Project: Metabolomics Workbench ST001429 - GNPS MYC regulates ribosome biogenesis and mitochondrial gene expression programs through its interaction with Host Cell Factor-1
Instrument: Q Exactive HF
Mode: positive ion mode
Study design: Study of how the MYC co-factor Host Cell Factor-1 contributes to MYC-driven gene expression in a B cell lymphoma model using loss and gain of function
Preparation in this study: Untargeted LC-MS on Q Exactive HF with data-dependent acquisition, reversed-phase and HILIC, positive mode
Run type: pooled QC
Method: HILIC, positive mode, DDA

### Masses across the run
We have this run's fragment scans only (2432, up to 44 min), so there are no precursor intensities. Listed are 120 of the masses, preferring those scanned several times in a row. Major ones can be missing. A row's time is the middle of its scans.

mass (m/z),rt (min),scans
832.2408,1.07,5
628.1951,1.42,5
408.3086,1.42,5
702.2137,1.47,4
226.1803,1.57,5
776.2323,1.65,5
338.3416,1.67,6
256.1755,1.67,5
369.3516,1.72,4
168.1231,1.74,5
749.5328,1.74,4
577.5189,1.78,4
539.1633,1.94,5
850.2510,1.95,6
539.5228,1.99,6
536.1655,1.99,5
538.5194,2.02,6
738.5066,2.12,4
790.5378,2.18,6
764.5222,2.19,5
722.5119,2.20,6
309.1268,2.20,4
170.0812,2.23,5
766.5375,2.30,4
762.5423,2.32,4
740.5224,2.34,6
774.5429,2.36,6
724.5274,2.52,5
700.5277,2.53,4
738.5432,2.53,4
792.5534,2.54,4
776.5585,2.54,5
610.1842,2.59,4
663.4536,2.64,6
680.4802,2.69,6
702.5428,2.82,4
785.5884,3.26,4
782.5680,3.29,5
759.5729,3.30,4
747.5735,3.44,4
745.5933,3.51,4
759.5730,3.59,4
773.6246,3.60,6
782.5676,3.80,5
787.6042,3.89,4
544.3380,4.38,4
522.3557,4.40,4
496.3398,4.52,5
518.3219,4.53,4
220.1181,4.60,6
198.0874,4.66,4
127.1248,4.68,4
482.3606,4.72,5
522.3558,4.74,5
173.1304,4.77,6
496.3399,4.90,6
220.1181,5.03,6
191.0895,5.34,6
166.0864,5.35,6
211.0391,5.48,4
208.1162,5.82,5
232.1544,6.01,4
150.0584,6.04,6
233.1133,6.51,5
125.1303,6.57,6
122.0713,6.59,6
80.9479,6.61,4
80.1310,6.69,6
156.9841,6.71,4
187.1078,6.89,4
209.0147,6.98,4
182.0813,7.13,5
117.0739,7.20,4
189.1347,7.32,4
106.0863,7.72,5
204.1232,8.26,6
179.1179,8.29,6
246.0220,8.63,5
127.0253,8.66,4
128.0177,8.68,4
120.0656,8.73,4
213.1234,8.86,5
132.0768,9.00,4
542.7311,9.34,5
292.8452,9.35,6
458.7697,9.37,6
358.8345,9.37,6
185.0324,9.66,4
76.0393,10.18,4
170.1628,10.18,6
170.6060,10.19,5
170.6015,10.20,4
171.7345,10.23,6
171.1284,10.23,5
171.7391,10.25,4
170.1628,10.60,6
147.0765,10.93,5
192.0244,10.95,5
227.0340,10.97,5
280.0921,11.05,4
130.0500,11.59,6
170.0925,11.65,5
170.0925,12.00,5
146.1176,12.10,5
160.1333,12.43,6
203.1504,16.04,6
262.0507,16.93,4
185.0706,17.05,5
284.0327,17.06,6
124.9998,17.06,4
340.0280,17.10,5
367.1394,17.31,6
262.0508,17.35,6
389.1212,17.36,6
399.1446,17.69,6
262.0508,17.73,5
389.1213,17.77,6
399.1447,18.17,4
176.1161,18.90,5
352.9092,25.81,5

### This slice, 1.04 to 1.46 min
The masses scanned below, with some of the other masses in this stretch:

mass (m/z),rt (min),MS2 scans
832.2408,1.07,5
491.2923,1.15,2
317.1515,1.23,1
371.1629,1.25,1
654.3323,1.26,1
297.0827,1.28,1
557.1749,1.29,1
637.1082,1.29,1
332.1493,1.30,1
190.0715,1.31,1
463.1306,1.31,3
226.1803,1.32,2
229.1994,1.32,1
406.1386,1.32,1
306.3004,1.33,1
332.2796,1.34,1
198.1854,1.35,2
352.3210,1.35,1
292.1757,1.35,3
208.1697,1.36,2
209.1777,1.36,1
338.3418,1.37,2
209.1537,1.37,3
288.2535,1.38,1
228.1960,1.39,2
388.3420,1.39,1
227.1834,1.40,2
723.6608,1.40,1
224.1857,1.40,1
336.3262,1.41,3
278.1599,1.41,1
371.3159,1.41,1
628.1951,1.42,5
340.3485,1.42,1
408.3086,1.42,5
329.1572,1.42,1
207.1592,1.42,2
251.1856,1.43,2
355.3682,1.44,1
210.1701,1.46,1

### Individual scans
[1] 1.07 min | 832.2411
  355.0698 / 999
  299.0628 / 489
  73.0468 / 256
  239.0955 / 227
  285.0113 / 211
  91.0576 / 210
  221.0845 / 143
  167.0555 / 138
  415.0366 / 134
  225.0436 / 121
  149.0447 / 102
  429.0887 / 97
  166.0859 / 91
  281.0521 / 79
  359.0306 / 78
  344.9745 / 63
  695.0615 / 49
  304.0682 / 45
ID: Reads as siloxane background ion. Estimated probability 0.95.

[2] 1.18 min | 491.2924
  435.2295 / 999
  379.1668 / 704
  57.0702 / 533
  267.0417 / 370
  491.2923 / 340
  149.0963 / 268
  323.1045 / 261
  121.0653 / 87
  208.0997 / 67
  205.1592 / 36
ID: Ion C28H44O5P+, likely [M+H]+ of C28H43O5P; structure open. Estimated probability 0.97.
Peak formulas, by exact mass:
m/z 57.0702 C4H9+
m/z 121.0653 C8H9O+
m/z 149.0963 C10H13O+
m/z 267.0417 C12H12O5P+
m/z 323.1045 C16H20O5P+
m/z 379.1668 C20H28O5P+
m/z 435.2295 C24H36O5P+ loss of C4H8
m/z 491.2923 precursor

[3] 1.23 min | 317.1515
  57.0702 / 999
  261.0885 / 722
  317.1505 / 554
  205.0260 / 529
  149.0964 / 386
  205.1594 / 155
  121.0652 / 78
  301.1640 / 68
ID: Formula candidates: C15H26O5P+, score 0.35; C20H22NaO2+, score 0.09. Precursor loses C4H8 to 261.0885. Fragments with one fitting formula: 149.0964 C10H13O+, 121.0652 C8H9O+, 57.0702 C4H9+.

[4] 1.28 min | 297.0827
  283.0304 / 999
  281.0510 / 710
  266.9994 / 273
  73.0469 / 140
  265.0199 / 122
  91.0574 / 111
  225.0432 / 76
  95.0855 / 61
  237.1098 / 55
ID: Reads as iron adduct ion (FeC10H25O4S+). Estimated probability 0.68.

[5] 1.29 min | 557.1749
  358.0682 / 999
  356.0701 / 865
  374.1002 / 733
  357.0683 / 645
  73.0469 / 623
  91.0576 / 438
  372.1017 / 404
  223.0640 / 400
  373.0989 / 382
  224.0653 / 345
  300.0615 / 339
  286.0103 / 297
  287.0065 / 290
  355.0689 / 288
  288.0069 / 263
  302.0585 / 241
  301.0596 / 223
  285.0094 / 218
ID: Not annotated.

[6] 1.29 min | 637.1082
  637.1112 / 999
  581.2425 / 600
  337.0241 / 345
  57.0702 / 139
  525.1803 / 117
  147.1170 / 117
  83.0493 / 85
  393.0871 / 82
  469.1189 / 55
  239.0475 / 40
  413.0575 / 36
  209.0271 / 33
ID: Fragments with one fitting formula: 147.1170 C11H15+, 83.0493 C5H7O+, 57.0702 C4H9+.

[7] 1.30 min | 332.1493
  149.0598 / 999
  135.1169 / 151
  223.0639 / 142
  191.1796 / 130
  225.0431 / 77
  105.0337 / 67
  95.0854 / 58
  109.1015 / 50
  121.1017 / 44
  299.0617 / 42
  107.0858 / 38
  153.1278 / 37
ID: Formula candidates: C18H22NO5+, score 0.59. If right, neutral C18H21NO5, [M+H]+. Assuming C18H22NO5+: fragment formulas: 149.0598 C9H9O2+, 135.1169 C10H15+, 121.1017 C9H13+, 109.1015 C8H13+, 105.0337 C7H5O+, 95.0854 C7H11+.

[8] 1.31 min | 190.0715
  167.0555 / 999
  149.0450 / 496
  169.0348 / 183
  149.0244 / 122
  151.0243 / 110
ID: Reads as siloxane background ion. Estimated probability 0.95.

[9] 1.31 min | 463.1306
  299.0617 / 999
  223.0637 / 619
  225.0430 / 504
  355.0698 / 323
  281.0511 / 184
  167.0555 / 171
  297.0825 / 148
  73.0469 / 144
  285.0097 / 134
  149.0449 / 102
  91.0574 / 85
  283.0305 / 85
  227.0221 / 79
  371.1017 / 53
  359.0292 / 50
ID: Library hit: c1ccc(S(=O)(=O)N2C(C)CN(c3ccc(OC(F)(F)F)cc3)CC2C)c2c1CC(C(=O)O)C2; C23H25F3N2O5S; [M+H-2H2O]+.
Peak formulas, by exact mass:
m/z 91.0574 C4H11S+
m/z 297.0825 C20H10FN2+
m/z 299.0617 C16H13NO3S+•
m/z 355.0698 C19H10F3N2O2+
m/z 359.0292 C17H9F2N2O3S+

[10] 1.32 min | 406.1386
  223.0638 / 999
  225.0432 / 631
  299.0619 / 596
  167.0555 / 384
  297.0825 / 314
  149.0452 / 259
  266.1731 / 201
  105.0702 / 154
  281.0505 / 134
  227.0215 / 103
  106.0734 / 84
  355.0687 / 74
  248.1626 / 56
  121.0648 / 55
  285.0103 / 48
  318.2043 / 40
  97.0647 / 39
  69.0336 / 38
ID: Fragments with one fitting formula: 121.0648 C8H9O+, 105.0702 C8H9+.

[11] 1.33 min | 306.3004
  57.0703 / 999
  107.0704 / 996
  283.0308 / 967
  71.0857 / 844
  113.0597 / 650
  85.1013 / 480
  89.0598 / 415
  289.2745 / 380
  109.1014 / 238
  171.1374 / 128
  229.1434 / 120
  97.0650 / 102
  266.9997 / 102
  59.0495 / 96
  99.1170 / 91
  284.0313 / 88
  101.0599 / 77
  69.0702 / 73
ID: Ion C17H40NO3+, likely [M+NH4]+ of C17H36O3; structure open. Estimated probability 0.91.
Chance of each structure for C17H36O3 [M+NH4]+:
2-(2-tridecoxyethoxy)ethanol, CCCCCCCCCCCCCOCCOCCO, p=0.15
something else, p=0.85
Peak formulas, by exact mass:
m/z 57.0703 C4H9+
m/z 59.0495 C3H7O+
m/z 69.0702 C5H9+
m/z 71.0857 C5H11+
m/z 85.1013 C6H13+
m/z 97.0650 C6H9O+
m/z 99.1170 C7H15+
m/z 101.0599 C5H9O2+
m/z 107.0704 C4H11O3+
m/z 109.1014 C8H13+
m/z 289.2745 C17H37O3+ loss of NH3

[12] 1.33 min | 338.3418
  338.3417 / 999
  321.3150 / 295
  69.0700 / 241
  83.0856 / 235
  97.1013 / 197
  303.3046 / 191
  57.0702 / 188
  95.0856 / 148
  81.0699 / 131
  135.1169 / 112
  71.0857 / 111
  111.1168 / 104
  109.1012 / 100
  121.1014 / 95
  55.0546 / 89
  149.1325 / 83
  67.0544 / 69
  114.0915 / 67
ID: Ion C22H44NO+, likely [M+H]+ of C22H43NO; structure open. Estimated probability 0.94. Class: Fatty Acyls.
Peak formulas, by exact mass:
m/z 55.0546 C4H7+
m/z 57.0702 C4H9+
m/z 67.0544 C5H7+
m/z 69.0700 C5H9+
m/z 71.0857 C5H11+
m/z 81.0699 C6H9+
m/z 83.0856 C6H11+
m/z 95.0856 C7H11+
m/z 97.1013 C7H13+
m/z 109.1012 C8H13+
m/z 111.1168 C8H15+
m/z 114.0915 C6H12NO+
m/z 121.1014 C9H13+
m/z 135.1169 C10H15+
m/z 149.1325 C11H17+
m/z 303.3046 C22H39+ loss of H2O + NH3
m/z 321.3150 C22H41O+ loss of NH3
m/z 338.3417 precursor

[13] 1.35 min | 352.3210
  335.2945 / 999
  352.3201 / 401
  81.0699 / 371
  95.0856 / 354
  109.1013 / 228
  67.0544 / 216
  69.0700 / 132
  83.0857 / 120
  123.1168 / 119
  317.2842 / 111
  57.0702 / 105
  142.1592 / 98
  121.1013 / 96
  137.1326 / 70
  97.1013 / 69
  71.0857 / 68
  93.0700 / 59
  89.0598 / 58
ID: Ion C22H42NO2+, likely [M+NH4]+ of C22H38O2; structure open. Estimated probability 0.90.
Peak formulas, by exact mass:
m/z 57.0702 C4H9+
m/z 67.0544 C5H7+
m/z 69.0700 C5H9+
m/z 71.0857 C5H11+
m/z 81.0699 C6H9+
m/z 83.0857 C6H11+
m/z 93.0700 C7H9+
m/z 95.0856 C7H11+
m/z 97.1013 C7H13+
m/z 109.1013 C8H13+
m/z 121.1013 C9H13+
m/z 123.1168 C9H15+
m/z 137.1326 C10H17+
m/z 317.2842 C22H37O+ loss of H2O + NH3
m/z 335.2945 C22H39O2+ loss of NH3
m/z 352.3201 precursor

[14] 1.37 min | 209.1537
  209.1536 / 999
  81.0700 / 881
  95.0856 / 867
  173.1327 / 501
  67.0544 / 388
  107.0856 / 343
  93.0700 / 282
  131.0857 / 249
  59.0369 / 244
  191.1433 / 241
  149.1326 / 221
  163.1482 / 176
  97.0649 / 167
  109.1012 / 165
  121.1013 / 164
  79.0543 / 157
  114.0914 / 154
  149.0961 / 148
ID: The ion is C13H21O2+. Estimated probability 1.00.
Peak formulas, by exact mass:
m/z 67.0544 C5H7+
m/z 79.0543 C6H7+
m/z 81.0700 C6H9+
m/z 93.0700 C7H9+
m/z 95.0856 C7H11+
m/z 97.0649 C6H9O+
m/z 107.0856 C8H11+
m/z 109.1012 C8H13+
m/z 121.1013 C9H13+ loss of C4H8O2
m/z 131.0857 C10H11+
m/z 149.0961 C10H13O+ loss of C3H8O
m/z 149.1326 C11H17+ loss of C2H4O2
m/z 163.1482 C12H19+ loss of CH2O2
m/z 173.1327 C13H17+ loss of 2 H2O
m/z 191.1433 C13H19O+ loss of H2O
m/z 209.1536 precursor

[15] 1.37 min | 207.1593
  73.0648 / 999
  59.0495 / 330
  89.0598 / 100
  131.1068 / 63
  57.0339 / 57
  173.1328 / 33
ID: Ion C10H23O4+, likely [M+H]+ of C10H22O4; structure open. Estimated probability 0.97.
Chance of each structure for C10H22O4 [M+H]+:
COCC(C)OCC(C)OCC(C)O, p=0.23
3-[3-(3-methoxypropoxy)propoxy]propan-1-ol, COCCCOCCCOCCCO, p=0.05
1-[1-(2-methoxypropoxy)propan-2-yloxy]propan-2-ol, COC(C)COCC(C)OCC(C)O, p=0.03
something else, p=0.69
Peak formulas, by exact mass:
m/z 57.0339 C3H5O+
m/z 59.0495 C3H7O+
m/z 73.0648 C4H9O+
m/z 89.0598 C4H9O2+
m/z 131.1068 C7H15O2+ loss of C3H8O2

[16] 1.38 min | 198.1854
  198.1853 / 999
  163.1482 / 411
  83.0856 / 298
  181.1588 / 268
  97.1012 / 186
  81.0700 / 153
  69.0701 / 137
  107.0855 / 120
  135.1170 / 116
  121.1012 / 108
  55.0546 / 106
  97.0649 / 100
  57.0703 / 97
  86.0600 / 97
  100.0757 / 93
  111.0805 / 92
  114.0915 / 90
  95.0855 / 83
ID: The ion is C12H24NO+. Estimated probability 1.00.
Peak formulas, by exact mass:
m/z 55.0546 C4H7+
m/z 57.0703 C4H9+
m/z 69.0701 C5H9+
m/z 81.0700 C6H9+
m/z 83.0856 C6H11+
m/z 86.0600 C4H8NO+
m/z 95.0855 C7H11+
m/z 97.0649 C6H9O+
m/z 97.1012 C7H13+
m/z 100.0757 C5H10NO+ loss of C7H14
m/z 107.0855 C8H11+
m/z 111.0805 C7H11O+ loss of C5H13N
m/z 114.0915 C6H12NO+ loss of C6H12
m/z 121.1012 C9H13+
m/z 135.1170 C10H15+
m/z 163.1482 C12H19+ loss of H2O + NH3
m/z 181.1588 C12H21O+ loss of NH3
m/z 198.1853 precursor

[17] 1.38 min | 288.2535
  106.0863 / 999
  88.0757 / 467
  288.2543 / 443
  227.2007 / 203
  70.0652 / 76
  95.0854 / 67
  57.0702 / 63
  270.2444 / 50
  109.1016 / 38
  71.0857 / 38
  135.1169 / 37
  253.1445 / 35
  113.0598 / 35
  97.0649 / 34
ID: Level 2: Lauryl diethanolamide | C16H33NO3 | [M+H]+ | C(CCC)CCCCCCCC(=O)N(CCO)CCO Chain isomers are possible. Belongs to Lipids and lipid-like molecules / Fatty Acyls.
Peak formulas, by exact mass:
m/z 57.0702 C4H9+
m/z 70.0652 C4H8N+
m/z 71.0857 C5H11+
m/z 88.0757 C4H10NO+
m/z 95.0854 C7H11+
m/z 106.0863 C4H12NO2+
m/z 109.1016 C8H13+
m/z 227.2007 C14H27O2+ loss of C2H7NO
m/z 288.2543 precursor

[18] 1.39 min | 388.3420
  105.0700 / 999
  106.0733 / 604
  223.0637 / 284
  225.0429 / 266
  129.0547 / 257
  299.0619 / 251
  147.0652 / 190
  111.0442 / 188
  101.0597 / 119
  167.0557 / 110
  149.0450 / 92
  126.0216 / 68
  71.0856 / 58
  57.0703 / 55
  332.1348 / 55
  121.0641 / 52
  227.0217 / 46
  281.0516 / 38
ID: The ion is C22H46NO4+. Another ion of the same compound would help confirm this. Estimated probability 0.91.
Peak formulas, by exact mass:
m/z 57.0703 C4H9+
m/z 71.0856 C5H11+
m/z 101.0597 C5H9O2+
m/z 105.0700 C8H9+
m/z 111.0442 C6H7O2+
m/z 121.0641 C8H9O+
m/z 129.0547 C6H9O3+
m/z 147.0652 C6H11O4+

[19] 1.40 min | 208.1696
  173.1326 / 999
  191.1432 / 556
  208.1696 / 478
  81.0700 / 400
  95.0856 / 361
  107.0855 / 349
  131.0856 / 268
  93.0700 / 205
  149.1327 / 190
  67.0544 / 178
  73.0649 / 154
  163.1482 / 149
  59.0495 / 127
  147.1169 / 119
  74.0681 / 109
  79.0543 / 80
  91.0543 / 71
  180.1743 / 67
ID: The ion is C13H22NO+. Estimated probability 0.99.
Peak formulas, by exact mass:
m/z 59.0495 C3H7O+
m/z 67.0544 C5H7+
m/z 73.0649 C4H9O+
m/z 79.0543 C6H7+
m/z 81.0700 C6H9+
m/z 91.0543 C7H7+
m/z 93.0700 C7H9+
m/z 95.0856 C7H11+
m/z 107.0855 C8H11+
m/z 131.0856 C10H11+
m/z 147.1169 C11H15+ loss of C2H7NO
m/z 149.1327 C11H17+ loss of C2H5NO
m/z 163.1482 C12H19+ loss of CH3NO
m/z 173.1326 C13H17+ loss of H2O + NH3
m/z 180.1743 C12H22N+ loss of CO
m/z 191.1432 C13H19O+ loss of NH3
m/z 208.1696 precursor

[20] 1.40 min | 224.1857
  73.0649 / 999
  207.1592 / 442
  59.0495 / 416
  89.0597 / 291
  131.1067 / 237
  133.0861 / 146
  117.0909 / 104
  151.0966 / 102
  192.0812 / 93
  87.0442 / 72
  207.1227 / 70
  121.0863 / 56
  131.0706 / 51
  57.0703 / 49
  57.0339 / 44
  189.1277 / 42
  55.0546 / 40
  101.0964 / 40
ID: Elutes with scan 15, and the two masses fit one molecule, C10H22O4, as [M+H]+ there and [M+NH4]+ here. C10H22O4, seen as [M+NH4]+; assigned to Triethylene glycol monobutyl ether, CCCCOCCOCCOCCO. Estimated probability 0.90. Class: Organooxygen compounds.
Chance of each structure for C10H22O4 [M+NH4]+:
Triethylene glycol monobutyl ether, CCCCOCCOCCOCCO, p=0.90
something else, p=0.10
Peak formulas, by exact mass:
m/z 55.0546 C4H7+
m/z 57.0339 C3H5O+
m/z 57.0703 C4H9+
m/z 59.0495 C3H7O+
m/z 73.0649 C4H9O+
m/z 87.0442 C4H7O2+
m/z 89.0597 C4H9O2+
m/z 101.0964 C6H13O+
m/z 117.0909 C6H13O2+
m/z 121.0863 C5H13O3+
m/z 131.1067 C7H15O2+
m/z 151.0966 C6H15O4+ loss of C4H11N
m/z 207.1592 C10H23O4+ loss of NH3

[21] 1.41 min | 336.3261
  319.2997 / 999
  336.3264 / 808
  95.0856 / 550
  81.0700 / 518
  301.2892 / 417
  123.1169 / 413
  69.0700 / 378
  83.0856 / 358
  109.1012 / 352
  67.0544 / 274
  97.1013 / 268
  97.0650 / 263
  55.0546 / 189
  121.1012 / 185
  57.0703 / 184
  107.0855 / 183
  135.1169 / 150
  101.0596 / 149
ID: The ion is C22H42NO+. Estimated probability 0.99.
Peak formulas, by exact mass:
m/z 55.0546 C4H7+
m/z 57.0703 C4H9+
m/z 67.0544 C5H7+
m/z 69.0700 C5H9+
m/z 81.0700 C6H9+
m/z 83.0856 C6H11+
m/z 95.0856 C7H11+
m/z 97.0650 C6H9O+
m/z 97.1013 C7H13+
m/z 107.0855 C8H11+
m/z 109.1012 C8H13+
m/z 121.1012 C9H13+
m/z 123.1169 C9H15+
m/z 135.1169 C10H15+
m/z 301.2892 C22H37+ loss of H2O + NH3
m/z 319.2997 C22H39O+ loss of NH3
m/z 336.3264 precursor

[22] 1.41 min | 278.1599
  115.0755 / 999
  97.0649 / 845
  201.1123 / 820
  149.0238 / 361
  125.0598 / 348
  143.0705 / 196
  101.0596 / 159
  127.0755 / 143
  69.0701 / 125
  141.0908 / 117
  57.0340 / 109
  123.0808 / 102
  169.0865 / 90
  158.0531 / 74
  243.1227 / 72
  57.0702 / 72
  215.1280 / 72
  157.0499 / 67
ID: Ion C12H24NO6+, likely [M+NH4]+ of C12H20O6; structure open. Estimated probability 0.97.
Peak formulas, by exact mass:
m/z 57.0340 C3H5O+
m/z 57.0702 C4H9+
m/z 69.0701 C5H9+
m/z 97.0649 C6H9O+
m/z 101.0596 C5H9O2+
m/z 115.0755 C6H11O2+
m/z 123.0808 C8H11O+
m/z 125.0598 C7H9O2+
m/z 127.0755 C7H11O2+
m/z 141.0908 C8H13O2+
m/z 143.0705 C7H11O3+
m/z 149.0238 C8H5O3+
m/z 169.0865 C9H13O3+
m/z 201.1123 C10H17O4+ loss of C2H7NO2
m/z 215.1280 C11H19O4+ loss of CH5NO2
m/z 243.1227 C12H19O5+ loss of H2O + NH3

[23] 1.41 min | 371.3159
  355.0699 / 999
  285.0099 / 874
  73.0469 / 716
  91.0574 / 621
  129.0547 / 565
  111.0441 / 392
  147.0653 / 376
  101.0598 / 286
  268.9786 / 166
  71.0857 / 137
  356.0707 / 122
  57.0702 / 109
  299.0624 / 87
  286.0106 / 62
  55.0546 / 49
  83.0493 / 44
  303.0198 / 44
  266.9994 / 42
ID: The ion is C22H43O4+. Much of the strong signal is not assigned to this ion.

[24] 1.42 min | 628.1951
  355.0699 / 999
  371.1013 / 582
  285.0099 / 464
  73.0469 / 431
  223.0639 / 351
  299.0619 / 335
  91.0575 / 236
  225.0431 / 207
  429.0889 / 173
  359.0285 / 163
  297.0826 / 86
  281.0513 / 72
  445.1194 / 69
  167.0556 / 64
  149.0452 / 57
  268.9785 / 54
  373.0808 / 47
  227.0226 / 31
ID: Reads as siloxane background ion. Estimated probability 0.95.

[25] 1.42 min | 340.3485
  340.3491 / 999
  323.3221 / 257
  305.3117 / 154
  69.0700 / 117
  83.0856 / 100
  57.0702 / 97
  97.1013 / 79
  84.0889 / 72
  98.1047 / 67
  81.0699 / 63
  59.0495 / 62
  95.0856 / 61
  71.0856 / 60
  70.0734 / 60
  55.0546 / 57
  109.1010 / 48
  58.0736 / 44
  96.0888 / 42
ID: The ion is C22H44NO+. Estimated probability 0.94. Class: Fatty Acyls. The selected precursor is its M+2 isotope peak.

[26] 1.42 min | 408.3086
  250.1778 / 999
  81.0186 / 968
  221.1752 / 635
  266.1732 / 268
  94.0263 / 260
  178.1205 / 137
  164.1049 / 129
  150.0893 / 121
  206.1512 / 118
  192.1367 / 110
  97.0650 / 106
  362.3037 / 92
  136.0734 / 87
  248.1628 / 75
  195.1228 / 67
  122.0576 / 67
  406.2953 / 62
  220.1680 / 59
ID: Fragments with one fitting formula: 97.0650 C6H9O+.

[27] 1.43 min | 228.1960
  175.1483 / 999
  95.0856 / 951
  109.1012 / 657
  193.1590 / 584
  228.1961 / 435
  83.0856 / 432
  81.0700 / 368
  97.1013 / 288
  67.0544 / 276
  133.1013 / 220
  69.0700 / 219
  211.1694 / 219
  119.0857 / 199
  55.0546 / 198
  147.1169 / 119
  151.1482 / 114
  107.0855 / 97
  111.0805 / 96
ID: The ion is C13H26NO2+. Estimated probability 1.00. Class: Fatty Acyls.
Peak formulas, by exact mass:
m/z 55.0546 C4H7+
m/z 67.0544 C5H7+
m/z 69.0700 C5H9+
m/z 81.0700 C6H9+
m/z 83.0856 C6H11+
m/z 95.0856 C7H11+
m/z 97.1013 C7H13+
m/z 107.0855 C8H11+
m/z 109.1012 C8H13+
m/z 111.0805 C7H11O+
m/z 119.0857 C9H11+
m/z 133.1013 C10H13+
m/z 147.1169 C11H15+
m/z 151.1482 C11H19+ loss of C2H7NO2
m/z 175.1483 C13H19+ loss of 2 H2O + NH3
m/z 193.1590 C13H21O+ loss of H2O + NH3
m/z 211.1694 C13H23O2+ loss of NH3
m/z 228.1961 precursor

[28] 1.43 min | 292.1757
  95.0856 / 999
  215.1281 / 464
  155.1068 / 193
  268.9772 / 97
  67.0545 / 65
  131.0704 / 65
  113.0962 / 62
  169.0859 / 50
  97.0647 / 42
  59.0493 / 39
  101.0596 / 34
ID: The ion is C13H26NO6+. Estimated probability 1.00. Class: Carboxylic acids and derivatives.
Peak formulas, by exact mass:
m/z 67.0545 C5H7+
m/z 95.0856 C7H11+
m/z 97.0647 C6H9O+
m/z 113.0962 C7H13O+
m/z 131.0704 C6H11O3+
m/z 155.1068 C9H15O2+
m/z 215.1281 C11H19O4+ loss of C2H7NO2

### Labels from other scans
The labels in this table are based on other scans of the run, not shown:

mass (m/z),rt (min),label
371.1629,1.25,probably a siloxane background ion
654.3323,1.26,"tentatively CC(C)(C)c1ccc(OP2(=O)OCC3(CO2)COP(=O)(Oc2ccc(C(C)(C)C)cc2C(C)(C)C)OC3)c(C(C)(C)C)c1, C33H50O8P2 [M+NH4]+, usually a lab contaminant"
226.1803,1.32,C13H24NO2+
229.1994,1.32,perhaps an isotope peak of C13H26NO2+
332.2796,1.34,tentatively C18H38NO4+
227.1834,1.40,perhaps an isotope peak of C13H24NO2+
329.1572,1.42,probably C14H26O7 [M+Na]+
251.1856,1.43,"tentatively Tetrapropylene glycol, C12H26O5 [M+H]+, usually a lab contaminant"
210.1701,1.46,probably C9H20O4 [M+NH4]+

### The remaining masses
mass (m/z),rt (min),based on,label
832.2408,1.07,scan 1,probably a siloxane background ion
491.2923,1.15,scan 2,probably C28H43O5P [M+H]+
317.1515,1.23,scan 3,unassigned
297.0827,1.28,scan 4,probably an iron adduct ion
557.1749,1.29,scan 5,unassigned
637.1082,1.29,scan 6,unassigned
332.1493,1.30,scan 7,unassigned
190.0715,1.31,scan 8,probably a siloxane background ion
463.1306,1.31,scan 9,"putatively CC1CN(c2ccc(OC(F)(F)F)cc2)CC(C)N1S(=O)(=O)c1cccc2c1CC(C(=O)O)C2, C23H25F3N2O5S [M+H-2H2O]+"
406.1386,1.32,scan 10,unassigned
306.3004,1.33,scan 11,probably C17H36O3 [M+NH4]+
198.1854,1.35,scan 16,C12H24NO+
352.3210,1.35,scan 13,probably C22H38O2 [M+NH4]+
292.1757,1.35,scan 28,C13H26NO6+
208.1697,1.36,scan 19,C13H22NO+
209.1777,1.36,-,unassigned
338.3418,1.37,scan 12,probably C22H43NO [M+H]+
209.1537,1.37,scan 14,C13H21O2+
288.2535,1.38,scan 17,"putatively Lauryl diethanolamide or an isomer, C16H33NO3 [M+H]+, usually a lab contaminant"
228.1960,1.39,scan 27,C13H26NO2+
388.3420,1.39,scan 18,probably C22H46NO4+
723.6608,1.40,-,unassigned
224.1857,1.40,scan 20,"Triethylene glycol monobutyl ether, C10H22O4 [M+NH4]+, usually a lab contaminant"
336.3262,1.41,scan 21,C22H42NO+
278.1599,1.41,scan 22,probably C12H20O6 [M+NH4]+
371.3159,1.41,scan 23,probably C22H43O4+ (the spectrum may be mixed)
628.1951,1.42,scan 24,probably a siloxane background ion
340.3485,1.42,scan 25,perhaps an isotope peak of C22H44NO+
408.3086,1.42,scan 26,unassigned
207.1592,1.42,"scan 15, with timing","probably [M+H]+ of the molecule that gives 224.1857 (Triethylene glycol monobutyl ether), usually a lab contaminant"
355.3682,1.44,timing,probably [M+NH4]+ of the molecule that gives 338.3418 (C22H43NO)

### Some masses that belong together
- At 1.37 min, 2 masses probably come from one molecule, C22H43NO: 338.3418 [M+H]+ and 355.3682 [M+NH4]+.
- At 1.40 min, 2 masses probably come from one molecule, Triethylene glycol monobutyl ether (C10H22O4), usually a lab contaminant: 224.1857 [M+NH4]+ and 207.1592 [M+H]+.